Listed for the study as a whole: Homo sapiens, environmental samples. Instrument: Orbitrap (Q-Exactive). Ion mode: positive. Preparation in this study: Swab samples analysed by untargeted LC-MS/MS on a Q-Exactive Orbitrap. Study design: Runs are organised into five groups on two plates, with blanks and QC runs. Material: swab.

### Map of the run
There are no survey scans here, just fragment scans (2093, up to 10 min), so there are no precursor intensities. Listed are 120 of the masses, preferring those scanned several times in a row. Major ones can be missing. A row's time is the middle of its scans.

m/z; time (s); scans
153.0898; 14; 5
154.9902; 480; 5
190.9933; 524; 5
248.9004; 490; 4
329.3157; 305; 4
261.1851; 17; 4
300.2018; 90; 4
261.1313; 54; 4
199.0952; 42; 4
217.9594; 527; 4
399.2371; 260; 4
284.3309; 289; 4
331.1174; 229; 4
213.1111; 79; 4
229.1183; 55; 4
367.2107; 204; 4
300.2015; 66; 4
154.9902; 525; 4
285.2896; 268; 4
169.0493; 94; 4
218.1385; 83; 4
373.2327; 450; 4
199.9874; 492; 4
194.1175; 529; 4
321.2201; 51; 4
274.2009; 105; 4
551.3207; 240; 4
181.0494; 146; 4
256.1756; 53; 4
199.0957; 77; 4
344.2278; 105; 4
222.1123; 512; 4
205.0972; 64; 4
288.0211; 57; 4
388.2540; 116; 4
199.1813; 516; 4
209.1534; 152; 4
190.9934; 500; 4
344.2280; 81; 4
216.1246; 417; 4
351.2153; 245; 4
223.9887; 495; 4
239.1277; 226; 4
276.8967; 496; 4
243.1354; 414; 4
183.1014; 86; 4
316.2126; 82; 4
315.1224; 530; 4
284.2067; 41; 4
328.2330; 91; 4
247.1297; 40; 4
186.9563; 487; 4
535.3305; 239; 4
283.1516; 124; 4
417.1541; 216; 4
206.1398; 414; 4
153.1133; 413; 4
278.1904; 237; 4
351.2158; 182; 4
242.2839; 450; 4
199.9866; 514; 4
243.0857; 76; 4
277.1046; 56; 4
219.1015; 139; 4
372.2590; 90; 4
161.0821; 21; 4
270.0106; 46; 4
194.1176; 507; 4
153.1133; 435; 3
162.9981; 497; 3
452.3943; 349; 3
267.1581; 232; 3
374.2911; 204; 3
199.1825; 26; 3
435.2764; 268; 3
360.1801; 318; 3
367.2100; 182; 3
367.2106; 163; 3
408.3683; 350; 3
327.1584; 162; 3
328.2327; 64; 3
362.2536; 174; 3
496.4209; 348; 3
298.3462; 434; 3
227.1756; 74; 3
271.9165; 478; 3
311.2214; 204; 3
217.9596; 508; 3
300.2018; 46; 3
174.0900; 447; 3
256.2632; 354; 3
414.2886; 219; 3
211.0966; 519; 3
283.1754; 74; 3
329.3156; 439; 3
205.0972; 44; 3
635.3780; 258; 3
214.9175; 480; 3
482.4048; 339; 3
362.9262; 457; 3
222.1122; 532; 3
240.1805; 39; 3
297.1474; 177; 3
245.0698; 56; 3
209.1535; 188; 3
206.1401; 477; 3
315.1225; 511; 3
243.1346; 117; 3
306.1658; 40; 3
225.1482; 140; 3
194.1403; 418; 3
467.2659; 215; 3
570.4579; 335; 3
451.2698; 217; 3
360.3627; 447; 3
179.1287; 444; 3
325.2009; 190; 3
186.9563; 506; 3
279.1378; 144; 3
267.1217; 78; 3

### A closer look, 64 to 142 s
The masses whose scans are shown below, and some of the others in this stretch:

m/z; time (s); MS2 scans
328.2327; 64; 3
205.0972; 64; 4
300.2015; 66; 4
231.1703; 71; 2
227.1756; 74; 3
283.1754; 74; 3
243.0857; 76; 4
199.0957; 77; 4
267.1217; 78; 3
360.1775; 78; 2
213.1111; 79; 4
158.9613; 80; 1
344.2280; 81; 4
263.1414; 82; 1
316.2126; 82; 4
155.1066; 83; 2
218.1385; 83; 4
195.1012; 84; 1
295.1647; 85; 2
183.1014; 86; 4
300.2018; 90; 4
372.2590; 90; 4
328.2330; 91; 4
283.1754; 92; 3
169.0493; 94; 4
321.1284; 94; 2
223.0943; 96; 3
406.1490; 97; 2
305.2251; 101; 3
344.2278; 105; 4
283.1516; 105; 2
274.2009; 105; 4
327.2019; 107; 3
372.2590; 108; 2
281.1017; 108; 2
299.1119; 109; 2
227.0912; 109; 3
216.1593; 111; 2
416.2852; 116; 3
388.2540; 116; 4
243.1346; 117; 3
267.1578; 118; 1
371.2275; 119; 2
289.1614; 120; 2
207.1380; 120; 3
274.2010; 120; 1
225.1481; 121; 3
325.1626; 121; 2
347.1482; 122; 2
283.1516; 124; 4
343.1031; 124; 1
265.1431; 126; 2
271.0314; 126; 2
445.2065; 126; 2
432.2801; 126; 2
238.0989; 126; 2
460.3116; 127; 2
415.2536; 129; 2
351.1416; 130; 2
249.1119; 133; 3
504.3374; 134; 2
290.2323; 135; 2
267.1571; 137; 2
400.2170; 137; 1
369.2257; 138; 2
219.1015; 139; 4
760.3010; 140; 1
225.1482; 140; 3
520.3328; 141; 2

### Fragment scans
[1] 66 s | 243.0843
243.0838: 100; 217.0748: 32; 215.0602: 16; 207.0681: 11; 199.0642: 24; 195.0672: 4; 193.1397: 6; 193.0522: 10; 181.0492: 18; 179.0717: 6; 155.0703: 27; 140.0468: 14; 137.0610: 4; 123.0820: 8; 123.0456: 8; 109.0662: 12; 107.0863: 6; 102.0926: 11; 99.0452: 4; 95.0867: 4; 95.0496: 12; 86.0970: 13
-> No confident match or formula.

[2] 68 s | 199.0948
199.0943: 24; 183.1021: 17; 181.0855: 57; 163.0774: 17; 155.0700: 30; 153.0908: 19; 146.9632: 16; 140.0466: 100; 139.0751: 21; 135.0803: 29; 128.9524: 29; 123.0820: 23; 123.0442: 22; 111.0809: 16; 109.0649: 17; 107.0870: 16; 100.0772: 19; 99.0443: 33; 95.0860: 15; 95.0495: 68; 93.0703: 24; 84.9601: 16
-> Precursor loses H2O to 181.0855. Fragments with one fitting formula: 123.0442 C7H7O2+, 109.0649 C7H9O+, 99.0443 C5H7O2+.

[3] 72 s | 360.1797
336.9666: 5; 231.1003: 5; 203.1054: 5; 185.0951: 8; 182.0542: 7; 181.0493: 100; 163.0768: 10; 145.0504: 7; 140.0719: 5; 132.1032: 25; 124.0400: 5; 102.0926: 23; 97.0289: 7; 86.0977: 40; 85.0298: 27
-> Best ion formula, uncertain: C20H26NO5+. This scan alone may not settle the call.

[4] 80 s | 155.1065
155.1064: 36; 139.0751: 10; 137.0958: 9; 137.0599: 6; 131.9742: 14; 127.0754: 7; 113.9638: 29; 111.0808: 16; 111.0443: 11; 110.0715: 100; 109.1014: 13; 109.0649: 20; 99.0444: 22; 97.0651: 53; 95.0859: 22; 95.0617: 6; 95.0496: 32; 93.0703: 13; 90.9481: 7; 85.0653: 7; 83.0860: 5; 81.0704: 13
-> C9H15O2+; most likely C9H14O2 as [M+H]+. No structure assigned.
Peak formulas, by exact mass:
m/z 155.1064 C9H15O2+ (precursor)
m/z 139.0751 C8H11O2+ (loss of CH4)
m/z 137.0958 C9H13O+ (loss of H2O)
m/z 127.0754 C7H11O2+ (loss of C2H4)
m/z 111.0808 C7H11O+ (loss of C2H4O)
m/z 111.0443 C6H7O2+ (loss of C3H8)
m/z 109.1014 C8H13+ (loss of CH2O2)
m/z 109.0649 C7H9O+ (loss of C2H6O)
m/z 99.0444 C5H7O2+ (loss of C4H8)
m/z 97.0651 C6H9O+ (loss of C3H6O)
m/z 95.0859 C7H11+ (loss of C2H4O2)
m/z 95.0496 C6H7O+ (loss of C3H8O)
m/z 93.0703 C7H9+ (loss of C2H6O2)
m/z 85.0653 C5H9O+ (loss of C4H6O)
m/z 83.0860 C6H11+ (loss of C3H4O2)
m/z 81.0704 C6H9+ (loss of C3H6O2)

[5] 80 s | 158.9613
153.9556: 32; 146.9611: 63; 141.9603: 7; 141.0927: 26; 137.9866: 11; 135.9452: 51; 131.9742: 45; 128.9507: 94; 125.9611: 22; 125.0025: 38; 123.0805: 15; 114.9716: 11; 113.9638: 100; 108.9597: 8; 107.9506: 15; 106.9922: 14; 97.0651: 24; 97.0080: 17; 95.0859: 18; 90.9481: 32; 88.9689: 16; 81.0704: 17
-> Reads as salt cluster ion.

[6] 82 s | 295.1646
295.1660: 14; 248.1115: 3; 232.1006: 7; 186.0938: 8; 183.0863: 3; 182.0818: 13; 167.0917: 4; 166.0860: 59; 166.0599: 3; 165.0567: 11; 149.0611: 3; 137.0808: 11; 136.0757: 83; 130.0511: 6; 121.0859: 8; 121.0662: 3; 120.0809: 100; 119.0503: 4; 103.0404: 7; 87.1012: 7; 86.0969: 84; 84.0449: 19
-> [M+H]+ of C15H22N2O4; probably H-Tyr-Leu-OH, CC(C)CC(NC(=O)C(N)Cc1ccc(O)cc1)C(=O)O or a near isomer. Likely class: Carboxylic acids and derivatives.
Peak formulas, by exact mass:
m/z 295.1660 C15H23N2O4+ (precursor)
m/z 182.0818 C9H12NO3+
m/z 166.0860 C9H12NO2+
m/z 165.0567 C12H7N+•
m/z 136.0757 C8H10NO+
m/z 120.0809 C8H10N+
m/z 86.0969 C5H12N+
m/z 84.0449 C4H6NO+

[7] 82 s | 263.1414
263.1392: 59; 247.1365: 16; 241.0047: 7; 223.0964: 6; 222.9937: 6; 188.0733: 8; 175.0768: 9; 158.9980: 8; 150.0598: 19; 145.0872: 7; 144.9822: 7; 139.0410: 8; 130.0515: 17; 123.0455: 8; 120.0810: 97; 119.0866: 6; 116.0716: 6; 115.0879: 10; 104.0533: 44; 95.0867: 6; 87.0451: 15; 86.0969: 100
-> Fragments with one fitting formula: 86.0969 C5H12N+. Ranked ion formulas (unconfirmed): C11H23N2O3S+, score 0.15. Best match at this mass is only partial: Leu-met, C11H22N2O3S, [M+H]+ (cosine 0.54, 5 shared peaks).

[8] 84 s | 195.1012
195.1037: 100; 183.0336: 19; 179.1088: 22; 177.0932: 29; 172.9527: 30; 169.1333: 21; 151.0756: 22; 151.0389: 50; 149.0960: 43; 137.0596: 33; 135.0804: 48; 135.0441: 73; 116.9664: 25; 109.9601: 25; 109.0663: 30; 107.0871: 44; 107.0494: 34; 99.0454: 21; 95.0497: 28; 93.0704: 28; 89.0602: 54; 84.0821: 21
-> Precursor loses CH2O2 to 149.0960, C2H4O2 to 135.0804. Fragments with one fitting formula: 149.0960 C10H13O+, 135.0804 C9H11O+, 107.0494 C7H7O+, 95.0497 C6H7O+, 93.0704 C7H9+, 89.0602 C4H9O2+.

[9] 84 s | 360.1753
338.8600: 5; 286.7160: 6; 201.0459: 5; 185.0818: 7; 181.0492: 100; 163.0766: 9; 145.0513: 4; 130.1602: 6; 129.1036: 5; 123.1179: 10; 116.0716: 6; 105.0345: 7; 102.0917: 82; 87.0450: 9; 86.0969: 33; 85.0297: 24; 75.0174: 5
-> Fragments with one fitting formula: 102.0917 C5H12NO+, 86.0969 C5H12N+.

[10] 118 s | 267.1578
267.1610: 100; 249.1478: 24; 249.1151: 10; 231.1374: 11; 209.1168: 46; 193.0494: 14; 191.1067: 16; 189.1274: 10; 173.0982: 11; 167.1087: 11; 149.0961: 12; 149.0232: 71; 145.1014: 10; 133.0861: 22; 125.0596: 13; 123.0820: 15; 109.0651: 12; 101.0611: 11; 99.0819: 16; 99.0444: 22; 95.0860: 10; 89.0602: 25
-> Precursor loses H2O to 249.1478, 2 H2O to 231.1374. Fragments with one fitting formula: 149.0961 C10H13O+, 145.1014 C11H13+, 133.0861 C6H13O3+, 125.0596 C7H9O2+, 109.0651 C7H9O+, 99.0444 C5H7O2+, 95.0860 C7H11+, 89.0602 C4H9O2+. Ranked ion formulas (unconfirmed): C15H23O4+, score 0.49.

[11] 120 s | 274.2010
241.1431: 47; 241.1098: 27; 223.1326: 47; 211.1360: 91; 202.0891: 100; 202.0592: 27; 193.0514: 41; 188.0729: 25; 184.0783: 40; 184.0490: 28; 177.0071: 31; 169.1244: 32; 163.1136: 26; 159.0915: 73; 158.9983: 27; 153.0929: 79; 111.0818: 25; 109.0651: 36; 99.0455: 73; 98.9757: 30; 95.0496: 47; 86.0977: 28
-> Best ion formula, uncertain: C14H28NO4+. Some main peaks are unassigned, so the spectrum may be mixed.

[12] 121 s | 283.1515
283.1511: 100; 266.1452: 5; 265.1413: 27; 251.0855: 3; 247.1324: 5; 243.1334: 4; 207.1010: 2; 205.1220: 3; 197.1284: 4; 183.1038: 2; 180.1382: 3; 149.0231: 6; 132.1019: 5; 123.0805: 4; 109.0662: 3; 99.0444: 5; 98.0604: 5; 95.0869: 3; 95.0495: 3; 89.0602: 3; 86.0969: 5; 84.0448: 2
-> Precursor loses H2O to 265.1413. Fragments with one fitting formula: 132.1019 C6H14NO2+, 99.0444 C5H7O2+, 98.0604 C5H8NO+, 89.0602 C4H9O2+, 86.0969 C5H12N+, 84.0448 C4H6NO+.

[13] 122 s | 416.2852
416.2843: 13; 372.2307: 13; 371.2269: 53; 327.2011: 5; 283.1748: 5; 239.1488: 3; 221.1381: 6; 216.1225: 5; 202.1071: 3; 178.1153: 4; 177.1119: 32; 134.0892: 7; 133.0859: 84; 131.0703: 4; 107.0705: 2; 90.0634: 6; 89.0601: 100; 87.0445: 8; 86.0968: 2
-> C18H42NO9+; most likely C18H38O9 as [M+NH4]+. No structure assigned. Likely class: Organooxygen compounds.
Peak formulas, by exact mass:
m/z 416.2843 C18H42NO9+ (precursor)
m/z 371.2269 C16H35O9+ (loss of C2H7N)
m/z 327.2011 C14H31O8+ (loss of C4H11NO)
m/z 283.1748 C12H27O7+
m/z 221.1381 C10H21O5+
m/z 216.1225 C10H18NO4+
m/z 177.1119 C8H17O4+
m/z 133.0859 C6H13O3+
m/z 89.0601 C4H9O2+
m/z 87.0445 C4H7O2+
Possible structures for C18H38O9 [M+NH4]+ (probability):
3,6,9,12,15,18,21,24-octaoxahexacosan-1-ol, CCOCCOCCOCCOCCOCCOCCOCCOCCO: 0.41
none of these: 0.59

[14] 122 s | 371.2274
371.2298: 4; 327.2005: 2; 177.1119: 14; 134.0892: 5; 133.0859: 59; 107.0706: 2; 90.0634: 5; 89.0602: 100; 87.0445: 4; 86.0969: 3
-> Octaethylene glycol, OCCOCCOCCOCCOCCOCCOCCOCCO; C16H34O9, [M+H]+. No standard was run. Likely class: Organooxygen compounds.
Peak formulas, by exact mass:
m/z 371.2298 C16H35O9+ (precursor)
m/z 177.1119 C8H17O4+ (piece *CCOCCOCCOCCO)
m/z 133.0859 C6H13O3+ (piece *CCOCCOCCO)
m/z 89.0602 C4H9O2+ (piece *CCOCCO)
m/z 87.0445 C4H7O2+
Possible structures for C16H34O9 [M+H]+ (probability):
Octaethylene glycol, OCCOCCOCCOCCOCCOCCOCCOCCO: 0.92
none of these: 0.08

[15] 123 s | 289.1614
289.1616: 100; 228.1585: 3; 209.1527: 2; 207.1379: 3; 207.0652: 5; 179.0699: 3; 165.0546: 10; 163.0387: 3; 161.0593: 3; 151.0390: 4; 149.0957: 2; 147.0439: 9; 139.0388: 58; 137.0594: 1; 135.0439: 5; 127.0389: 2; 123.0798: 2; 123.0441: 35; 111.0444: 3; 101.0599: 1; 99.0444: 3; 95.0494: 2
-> Best ion formula, uncertain: C12H26NaO6+. This ion alone may not settle the call.

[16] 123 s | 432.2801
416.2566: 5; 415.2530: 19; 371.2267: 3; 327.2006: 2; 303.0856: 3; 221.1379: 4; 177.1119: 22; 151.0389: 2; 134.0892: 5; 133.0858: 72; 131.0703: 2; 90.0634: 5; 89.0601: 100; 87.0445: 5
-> Likely Nonaethylene glycol, OCCOCCOCCOCCOCCOCCOCCOCCOCCO (C18H38O10, [M+NH4]+). Likely class: Organooxygen compounds.
Peak formulas, by exact mass:
m/z 415.2530 C18H39O10+ (loss of NH3)
m/z 177.1119 C8H17O4+ (piece *CCOCCOCCOCCO)
m/z 133.0858 C6H13O3+ (piece *CCOCCOCCO)
m/z 89.0601 C4H9O2+ (piece *CCOCCO)
m/z 87.0445 C4H7O2+
Possible structures for C18H38O10 [M+NH4]+ (probability):
Nonaethylene glycol, OCCOCCOCCOCCOCCOCCOCCOCCOCCO: 0.88
none of these: 0.12

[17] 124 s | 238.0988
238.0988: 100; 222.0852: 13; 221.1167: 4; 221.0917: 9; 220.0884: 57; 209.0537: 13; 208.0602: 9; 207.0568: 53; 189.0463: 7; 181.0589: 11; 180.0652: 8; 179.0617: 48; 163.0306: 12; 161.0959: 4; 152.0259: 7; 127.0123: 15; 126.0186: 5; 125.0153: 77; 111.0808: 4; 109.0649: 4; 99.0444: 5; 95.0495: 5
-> Ketamine, CNC1(c2ccccc2Cl)CCCCC1=O; C13H16ClNO, [M+H]+. No standard was run. Likely class: Benzene and substituted derivatives.
Peak formulas, by exact mass:
m/z 238.0988 C13H17ClNO+ (precursor)
m/z 220.0884 C13H15ClN+ (loss of H2O)
m/z 207.0568 C12H12ClO+ (loss of CH5N)
m/z 189.0463 C12H10Cl+
m/z 179.0617 C11H12Cl+ (loss of C2H5NO)
m/z 163.0306 C10H8Cl+ (loss of C3H9NO)
m/z 161.0959 C11H13O+ (loss of C2H4ClN)
m/z 152.0259 C8H7ClN+ (loss of C5H10O)
m/z 125.0153 C7H6Cl+ chlorobenzyl
m/z 111.0808 C7H11O+
m/z 109.0649 C7H9O+
m/z 95.0495 C6H7O+
Possible structures for C13H16ClNO [M+H]+ (probability):
Ketamine, CNC1(c2ccccc2Cl)CCCCC1=O: 0.93
none of these: 0.07

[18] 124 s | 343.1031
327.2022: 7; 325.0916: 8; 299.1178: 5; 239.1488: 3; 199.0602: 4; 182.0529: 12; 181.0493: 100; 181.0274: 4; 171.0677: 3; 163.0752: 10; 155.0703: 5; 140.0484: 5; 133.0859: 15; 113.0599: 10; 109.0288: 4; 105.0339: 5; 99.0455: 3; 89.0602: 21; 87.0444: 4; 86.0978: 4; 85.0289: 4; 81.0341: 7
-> Tentatively COc1cc(C(=O)OCC2OC(O)C(O)C(O)C2O)cc(OC)c1O or a related isomer (C15H20O10, [M+H-H2O]+).
Peak formulas, by exact mass:
m/z 325.0916 C15H17O8+ (loss of H2O)
m/z 181.0493 C9H9O4+
m/z 163.0752 C10H11O2+
m/z 155.0703 C8H11O3+
m/z 133.0859 C6H13O3+
m/z 113.0599 C6H9O2+
m/z 105.0339 C7H5O+
m/z 89.0602 C4H9O2+
m/z 87.0444 C4H7O2+
m/z 81.0341 C5H5O+
Possible structures for C15H20O10 [M+H-H2O]+ (probability):
COc1cc(C(=O)OCC2OC(O)C(O)C(O)C2O)cc(OC)c1O: 0.38
Benzoic acid + 1O, 2MeO, O-Hex, COc1cc(C(=O)OC2OC(CO)C(O)C(O)C2O)cc(OC)c1O: 0.09
none of these: 0.53

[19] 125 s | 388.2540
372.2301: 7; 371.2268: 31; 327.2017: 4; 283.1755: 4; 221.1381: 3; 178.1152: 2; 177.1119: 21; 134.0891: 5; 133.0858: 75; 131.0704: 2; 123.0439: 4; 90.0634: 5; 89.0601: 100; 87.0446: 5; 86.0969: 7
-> Comes out with scan 14, and the two masses fit one molecule, C16H34O9, as [M+H]+ there and [M+NH4]+ here. Likely Octaethylene glycol, OCCOCCOCCOCCOCCOCCOCCOCCO (C16H34O9, [M+NH4]+). Likely class: Organooxygen compounds.
Peak formulas, by exact mass:
m/z 371.2268 C16H35O9+ (loss of NH3)
m/z 177.1119 C8H17O4+ (piece *CCOCCOCCOCCO)
m/z 133.0858 C6H13O3+ (piece *CCOCCOCCO)
m/z 89.0601 C4H9O2+ (piece *CCOCCO)
m/z 87.0446 C4H7O2+
Possible structures for C16H34O9 [M+NH4]+ (probability):
Octaethylene glycol, OCCOCCOCCOCCOCCOCCOCCOCCO: 0.89
none of these: 0.11

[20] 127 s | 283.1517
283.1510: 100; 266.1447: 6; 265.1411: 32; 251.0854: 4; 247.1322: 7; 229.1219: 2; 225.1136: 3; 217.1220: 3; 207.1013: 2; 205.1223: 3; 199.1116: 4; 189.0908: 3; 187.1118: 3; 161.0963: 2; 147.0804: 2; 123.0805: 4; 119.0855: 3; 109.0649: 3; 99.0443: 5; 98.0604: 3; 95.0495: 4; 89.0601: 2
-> Best ion formula, uncertain: C13H24NaO5+.
Peak formulas, by exact mass:
m/z 283.1510 C13H24NaO5+ (precursor)
m/z 265.1411 C13H22NaO4+ (loss of H2O)
m/z 205.1223 C13H17O2+
m/z 187.1118 C13H15O+
m/z 161.0963 C11H13O+
m/z 147.0804 C10H11O+
m/z 123.0805 C8H11O+
m/z 119.0855 C9H11+
m/z 109.0649 C7H9O+
m/z 99.0443 C5H7O2+
m/z 95.0495 C6H7O+
m/z 89.0601 C4H9O2+

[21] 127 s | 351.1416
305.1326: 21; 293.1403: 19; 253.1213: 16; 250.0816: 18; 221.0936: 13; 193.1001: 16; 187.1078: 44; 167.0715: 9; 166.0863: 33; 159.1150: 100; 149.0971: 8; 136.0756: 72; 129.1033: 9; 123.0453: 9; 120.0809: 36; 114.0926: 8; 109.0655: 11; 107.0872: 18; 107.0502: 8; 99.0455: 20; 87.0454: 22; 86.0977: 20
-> Fragments with one fitting formula: 136.0756 C8H10NO+, 120.0809 C8H10N+, 109.0655 C7H9O+.

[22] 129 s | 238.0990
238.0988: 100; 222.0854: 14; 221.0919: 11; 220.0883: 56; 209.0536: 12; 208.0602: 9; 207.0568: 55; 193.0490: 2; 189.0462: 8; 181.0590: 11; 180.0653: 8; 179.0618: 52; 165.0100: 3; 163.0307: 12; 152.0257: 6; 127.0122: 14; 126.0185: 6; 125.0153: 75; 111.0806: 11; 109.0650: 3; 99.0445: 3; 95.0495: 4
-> [M+H]+ of C13H16ClNO; probably Ketamine, CNC1(c2ccccc2Cl)CCCCC1=O or a near isomer. Likely class: Benzene and substituted derivatives.
Peak formulas, by exact mass:
m/z 238.0988 C13H17ClNO+ (precursor)
m/z 220.0883 C13H15ClN+ (loss of H2O)
m/z 207.0568 C12H12ClO+ (loss of CH5N)
m/z 189.0462 C12H10Cl+
m/z 179.0618 C11H12Cl+ (loss of C2H5NO)
m/z 165.0100 C9H6ClO+ (loss of C4H11N)
m/z 163.0307 C10H8Cl+ (loss of C3H9NO)
m/z 152.0257 C8H7ClN+ (loss of C5H10O)
m/z 125.0153 C7H6Cl+
m/z 111.0806 C7H11O+
m/z 95.0495 C6H7O+
Possible structures for C13H16ClNO [M+H]+ (probability):
Ketamine, CNC1(c2ccccc2Cl)CCCCC1=O: 0.48
1-(2-chlorophenyl)-2-methyliminocyclohexan-1-ol, CN=C1CCCCC1(O)c1ccccc1Cl: 0.06
1-(2-Chloro-N-methylbenzimidoyl)cyclopentanol, CN=C(c1ccccc1Cl)C1(O)CCCC1: 0.04
none of these: 0.42

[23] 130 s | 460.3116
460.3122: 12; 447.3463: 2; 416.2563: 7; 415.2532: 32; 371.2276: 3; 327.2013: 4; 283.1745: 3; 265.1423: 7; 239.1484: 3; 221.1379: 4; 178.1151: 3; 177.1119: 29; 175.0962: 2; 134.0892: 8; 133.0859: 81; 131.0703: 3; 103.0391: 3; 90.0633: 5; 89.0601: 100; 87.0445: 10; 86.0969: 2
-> Tentatively PEG-10EO, CCOCCOCCOCCOCCOCCOCCOCCOCCOCCO (C20H42O10, [M+NH4]+). Likely class: Organooxygen compounds.
Peak formulas, by exact mass:
m/z 460.3122 C20H46NO10+ (precursor)
m/z 415.2532 C18H39O10+ (loss of C2H7N)
m/z 221.1379 C10H21O5+
m/z 177.1119 C8H17O4+
m/z 133.0859 C6H13O3+
m/z 89.0601 C4H9O2+
m/z 87.0445 C4H7O2+
Possible structures for C20H42O10 [M+NH4]+ (probability):
PEG-10EO, CCOCCOCCOCCOCCOCCOCCOCCOCCOCCO: 0.55
none of these: 0.45

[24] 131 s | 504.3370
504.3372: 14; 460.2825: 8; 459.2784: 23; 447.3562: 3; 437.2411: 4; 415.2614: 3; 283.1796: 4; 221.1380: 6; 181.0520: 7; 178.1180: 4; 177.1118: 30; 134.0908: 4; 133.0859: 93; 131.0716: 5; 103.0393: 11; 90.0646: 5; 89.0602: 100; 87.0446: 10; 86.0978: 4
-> Tentatively CCOCCOCCOCCOCCOCCOCCOCCOCCOCCOCCO (C22H46O11, [M+NH4]+). Likely class: Organooxygen compounds.
Peak formulas, by exact mass:
m/z 504.3372 C22H50NO11+ (precursor)
m/z 459.2784 C20H43O11+ (loss of C2H7N)
m/z 221.1380 C10H21O5+
m/z 177.1118 C8H17O4+
m/z 133.0859 C6H13O3+
m/z 103.0393 C4H7O3+
m/z 89.0602 C4H9O2+
m/z 87.0446 C4H7O2+
Possible structures for C22H46O11 [M+NH4]+ (probability):
CCOCCOCCOCCOCCOCCOCCOCCOCCOCCOCCO: 0.63
OCCOCCOCCOCCOCCCCOCCOCCOCCOCCOCCO: 0.03
none of these: 0.34

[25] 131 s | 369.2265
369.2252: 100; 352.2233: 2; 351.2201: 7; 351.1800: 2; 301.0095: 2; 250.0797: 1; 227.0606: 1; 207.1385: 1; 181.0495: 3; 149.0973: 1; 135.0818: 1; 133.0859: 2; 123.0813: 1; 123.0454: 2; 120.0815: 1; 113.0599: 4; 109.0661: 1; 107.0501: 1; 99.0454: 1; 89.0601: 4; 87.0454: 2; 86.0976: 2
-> Fragments with one fitting formula: 133.0859 C6H13O3+, 120.0815 C8H10N+, 113.0599 C6H9O2+, 89.0601 C4H9O2+.

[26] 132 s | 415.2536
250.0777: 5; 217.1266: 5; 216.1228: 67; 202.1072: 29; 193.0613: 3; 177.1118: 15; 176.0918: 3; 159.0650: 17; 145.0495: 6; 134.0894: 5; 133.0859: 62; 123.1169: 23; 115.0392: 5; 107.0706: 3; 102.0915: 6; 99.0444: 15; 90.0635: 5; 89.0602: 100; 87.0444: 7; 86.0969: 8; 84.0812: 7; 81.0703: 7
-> Elutes with scan 16, and the two masses fit one molecule, C18H38O10, as [M+NH4]+ there and [M+H]+ here. Likely Nonaethylene glycol, OCCOCCOCCOCCOCCOCCOCCOCCOCCO (C18H38O10, [M+H]+). Likely class: Organooxygen compounds.
Peak formulas, by exact mass:
m/z 177.1118 C8H17O4+ (piece *CCOCCOCCOCCO)
m/z 159.0650 C7H11O4+
m/z 145.0495 C6H9O4+
m/z 133.0859 C6H13O3+ (piece *CCOCCOCCO)
m/z 123.1169 C9H15+
m/z 115.0392 C5H7O3+
m/z 99.0444 C5H7O2+
m/z 89.0602 C4H9O2+ (piece *CCOCCO)
m/z 87.0444 C4H7O2+
m/z 81.0703 C6H9+
Possible structures for C18H38O10 [M+H]+ (probability):
Nonaethylene glycol, OCCOCCOCCOCCOCCOCCOCCOCCOCCO: 0.86
none of these: 0.14

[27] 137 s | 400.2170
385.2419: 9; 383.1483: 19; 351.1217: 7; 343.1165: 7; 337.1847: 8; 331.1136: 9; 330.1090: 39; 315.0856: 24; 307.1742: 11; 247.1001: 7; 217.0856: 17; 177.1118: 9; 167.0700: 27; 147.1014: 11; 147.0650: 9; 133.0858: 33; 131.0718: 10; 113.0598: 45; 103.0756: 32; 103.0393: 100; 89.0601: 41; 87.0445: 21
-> Best ion formula, uncertain: C16H34NO10+.
Peak formulas, by exact mass:
m/z 337.1847 C15H29O8+ (loss of CH5NO2)
m/z 307.1742 C14H27O7+ (loss of C2H7NO3)
m/z 217.0856 C13H13O3+
m/z 177.1118 C8H17O4+
m/z 167.0700 C9H11O3+
m/z 147.1014 C7H15O3+
m/z 147.0650 C6H11O4+
m/z 133.0858 C6H13O3+
m/z 113.0598 C6H9O2+
m/z 103.0756 C5H11O2+
m/z 103.0393 C4H7O3+
m/z 89.0601 C4H9O2+
m/z 87.0445 C4H7O2+

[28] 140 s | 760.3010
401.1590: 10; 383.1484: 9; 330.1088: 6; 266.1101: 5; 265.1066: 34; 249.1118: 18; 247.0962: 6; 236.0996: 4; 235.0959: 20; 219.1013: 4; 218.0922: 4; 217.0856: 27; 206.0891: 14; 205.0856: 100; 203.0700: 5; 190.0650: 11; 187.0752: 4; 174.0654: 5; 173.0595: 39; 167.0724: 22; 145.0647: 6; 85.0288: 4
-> Composition C34H50NO18+; not identified further. Likely class: Lignan glycosides.
Peak formulas, by exact mass:
m/z 401.1590 C22H25O7+
m/z 383.1484 C22H23O6+
m/z 265.1066 C14H17O5+
m/z 249.1118 C14H17O4+
m/z 247.0962 C14H15O4+
m/z 235.0959 C13H15O4+
m/z 217.0856 C13H13O3+
m/z 205.0856 C12H13O3+
m/z 203.0700 C12H11O3+
m/z 190.0650 C14H8N+
m/z 173.0595 C11H9O2+
m/z 167.0724 C12H9N+•
m/z 145.0647 C10H9O+
m/z 85.0288 C4H5O2+

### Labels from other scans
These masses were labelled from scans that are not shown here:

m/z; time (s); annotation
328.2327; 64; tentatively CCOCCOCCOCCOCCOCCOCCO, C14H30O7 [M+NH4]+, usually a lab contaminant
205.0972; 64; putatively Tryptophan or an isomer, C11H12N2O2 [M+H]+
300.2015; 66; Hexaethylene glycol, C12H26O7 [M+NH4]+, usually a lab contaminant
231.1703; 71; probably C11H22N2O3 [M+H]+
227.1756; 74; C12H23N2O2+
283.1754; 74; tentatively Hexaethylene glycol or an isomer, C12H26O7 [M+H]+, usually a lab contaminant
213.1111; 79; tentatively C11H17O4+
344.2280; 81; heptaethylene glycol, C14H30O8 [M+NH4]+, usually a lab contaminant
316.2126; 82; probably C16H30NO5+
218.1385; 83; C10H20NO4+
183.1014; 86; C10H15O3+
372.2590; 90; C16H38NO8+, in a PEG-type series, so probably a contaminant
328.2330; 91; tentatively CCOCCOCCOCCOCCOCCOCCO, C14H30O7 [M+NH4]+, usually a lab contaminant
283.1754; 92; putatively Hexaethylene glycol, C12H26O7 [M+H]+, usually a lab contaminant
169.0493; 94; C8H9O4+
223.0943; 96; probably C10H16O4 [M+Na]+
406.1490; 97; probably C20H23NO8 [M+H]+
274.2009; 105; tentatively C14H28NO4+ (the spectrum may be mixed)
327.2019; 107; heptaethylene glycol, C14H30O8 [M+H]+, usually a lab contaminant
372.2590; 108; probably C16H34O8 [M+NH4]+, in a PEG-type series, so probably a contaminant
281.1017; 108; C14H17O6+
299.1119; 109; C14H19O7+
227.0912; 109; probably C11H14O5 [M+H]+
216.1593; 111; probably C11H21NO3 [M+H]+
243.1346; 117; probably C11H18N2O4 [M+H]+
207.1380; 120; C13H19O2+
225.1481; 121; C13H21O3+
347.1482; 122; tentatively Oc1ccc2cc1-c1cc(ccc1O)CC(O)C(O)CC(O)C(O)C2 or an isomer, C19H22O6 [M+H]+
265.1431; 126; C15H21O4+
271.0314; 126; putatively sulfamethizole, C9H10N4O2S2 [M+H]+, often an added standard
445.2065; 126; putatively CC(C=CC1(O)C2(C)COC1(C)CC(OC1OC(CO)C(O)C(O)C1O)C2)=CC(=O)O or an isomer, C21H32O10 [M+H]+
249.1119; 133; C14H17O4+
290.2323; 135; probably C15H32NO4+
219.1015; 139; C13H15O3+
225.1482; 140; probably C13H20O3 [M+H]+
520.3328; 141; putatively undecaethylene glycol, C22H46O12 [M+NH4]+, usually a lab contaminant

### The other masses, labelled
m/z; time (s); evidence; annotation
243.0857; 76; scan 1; unassigned
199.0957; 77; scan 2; unassigned
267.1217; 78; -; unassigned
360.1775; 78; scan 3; tentatively C20H26NO5+
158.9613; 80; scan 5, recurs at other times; probably a salt cluster ion (perhaps background, or a peak's tail)
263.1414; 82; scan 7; unassigned
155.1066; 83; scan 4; probably C9H14O2 [M+H]+
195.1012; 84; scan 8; unassigned
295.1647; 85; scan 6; likely H-Tyr-Leu-OH or an isomer, C15H22N2O4 [M+H]+
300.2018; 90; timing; probably [M+NH4]+ of the molecule that gives 283.1754 (putatively Hexaethylene glycol), usually a lab contaminant
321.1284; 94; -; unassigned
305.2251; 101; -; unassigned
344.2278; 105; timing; probably [M+NH4]+ of the molecule that gives 327.2019 (heptaethylene glycol), usually a lab contaminant
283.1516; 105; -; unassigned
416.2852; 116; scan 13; probably C18H38O9 [M+NH4]+, in a PEG-type series, so probably a contaminant
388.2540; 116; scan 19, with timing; probably [M+NH4]+ of the molecule that gives 371.2275 (Octaethylene glycol), usually a lab contaminant
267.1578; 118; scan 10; unassigned
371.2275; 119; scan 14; Octaethylene glycol, C16H34O9 [M+H]+, usually a lab contaminant
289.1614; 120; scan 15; tentatively C12H26NaO6+
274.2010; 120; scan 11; tentatively C14H28NO4+ (the spectrum may be mixed)
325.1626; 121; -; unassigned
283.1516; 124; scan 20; tentatively C13H24NaO5+
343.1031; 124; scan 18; tentatively COc1cc(C(=O)OCC2OC(O)C(O)C(O)C2O)cc(OC)c1O or an isomer, C15H20O10 [M+H-H2O]+
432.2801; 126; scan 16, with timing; probably [M+NH4]+ of the molecule that gives 415.2536 (likely Nonaethylene glycol), usually a lab contaminant
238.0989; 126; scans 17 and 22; Ketamine, C13H16ClNO [M+H]+
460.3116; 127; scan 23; tentatively PEG-10EO, C20H42O10 [M+NH4]+, usually a lab contaminant
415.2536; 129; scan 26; likely Nonaethylene glycol, C18H38O10 [M+H]+, usually a lab contaminant
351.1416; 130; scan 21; unassigned
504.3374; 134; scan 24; tentatively CCOCCOCCOCCOCCOCCOCCOCCOCCOCCOCCO, C22H46O11 [M+NH4]+, usually a lab contaminant
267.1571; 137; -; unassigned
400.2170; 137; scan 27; tentatively C16H34NO10+
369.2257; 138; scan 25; unassigned
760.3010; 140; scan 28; C34H50NO18+

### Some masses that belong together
- At 92 s, 2 masses probably come from one molecule, putatively Hexaethylene glycol (C12H26O7), usually a lab contaminant: 283.1754 [M+H]+ and 300.2018 [M+NH4]+.
- At 107 s, 2 masses probably come from one molecule, heptaethylene glycol (C14H30O8), usually a lab contaminant: 327.2019 [M+H]+ and 344.2278 [M+NH4]+.
- At 119 s, 2 masses probably come from one molecule, Octaethylene glycol (C16H34O9), usually a lab contaminant: 371.2275 [M+H]+ and 388.2540 [M+NH4]+.
- At 129 s, 2 masses probably come from one molecule, likely Nonaethylene glycol (C18H38O10), usually a lab contaminant: 415.2536 [M+H]+ and 432.2801 [M+NH4]+.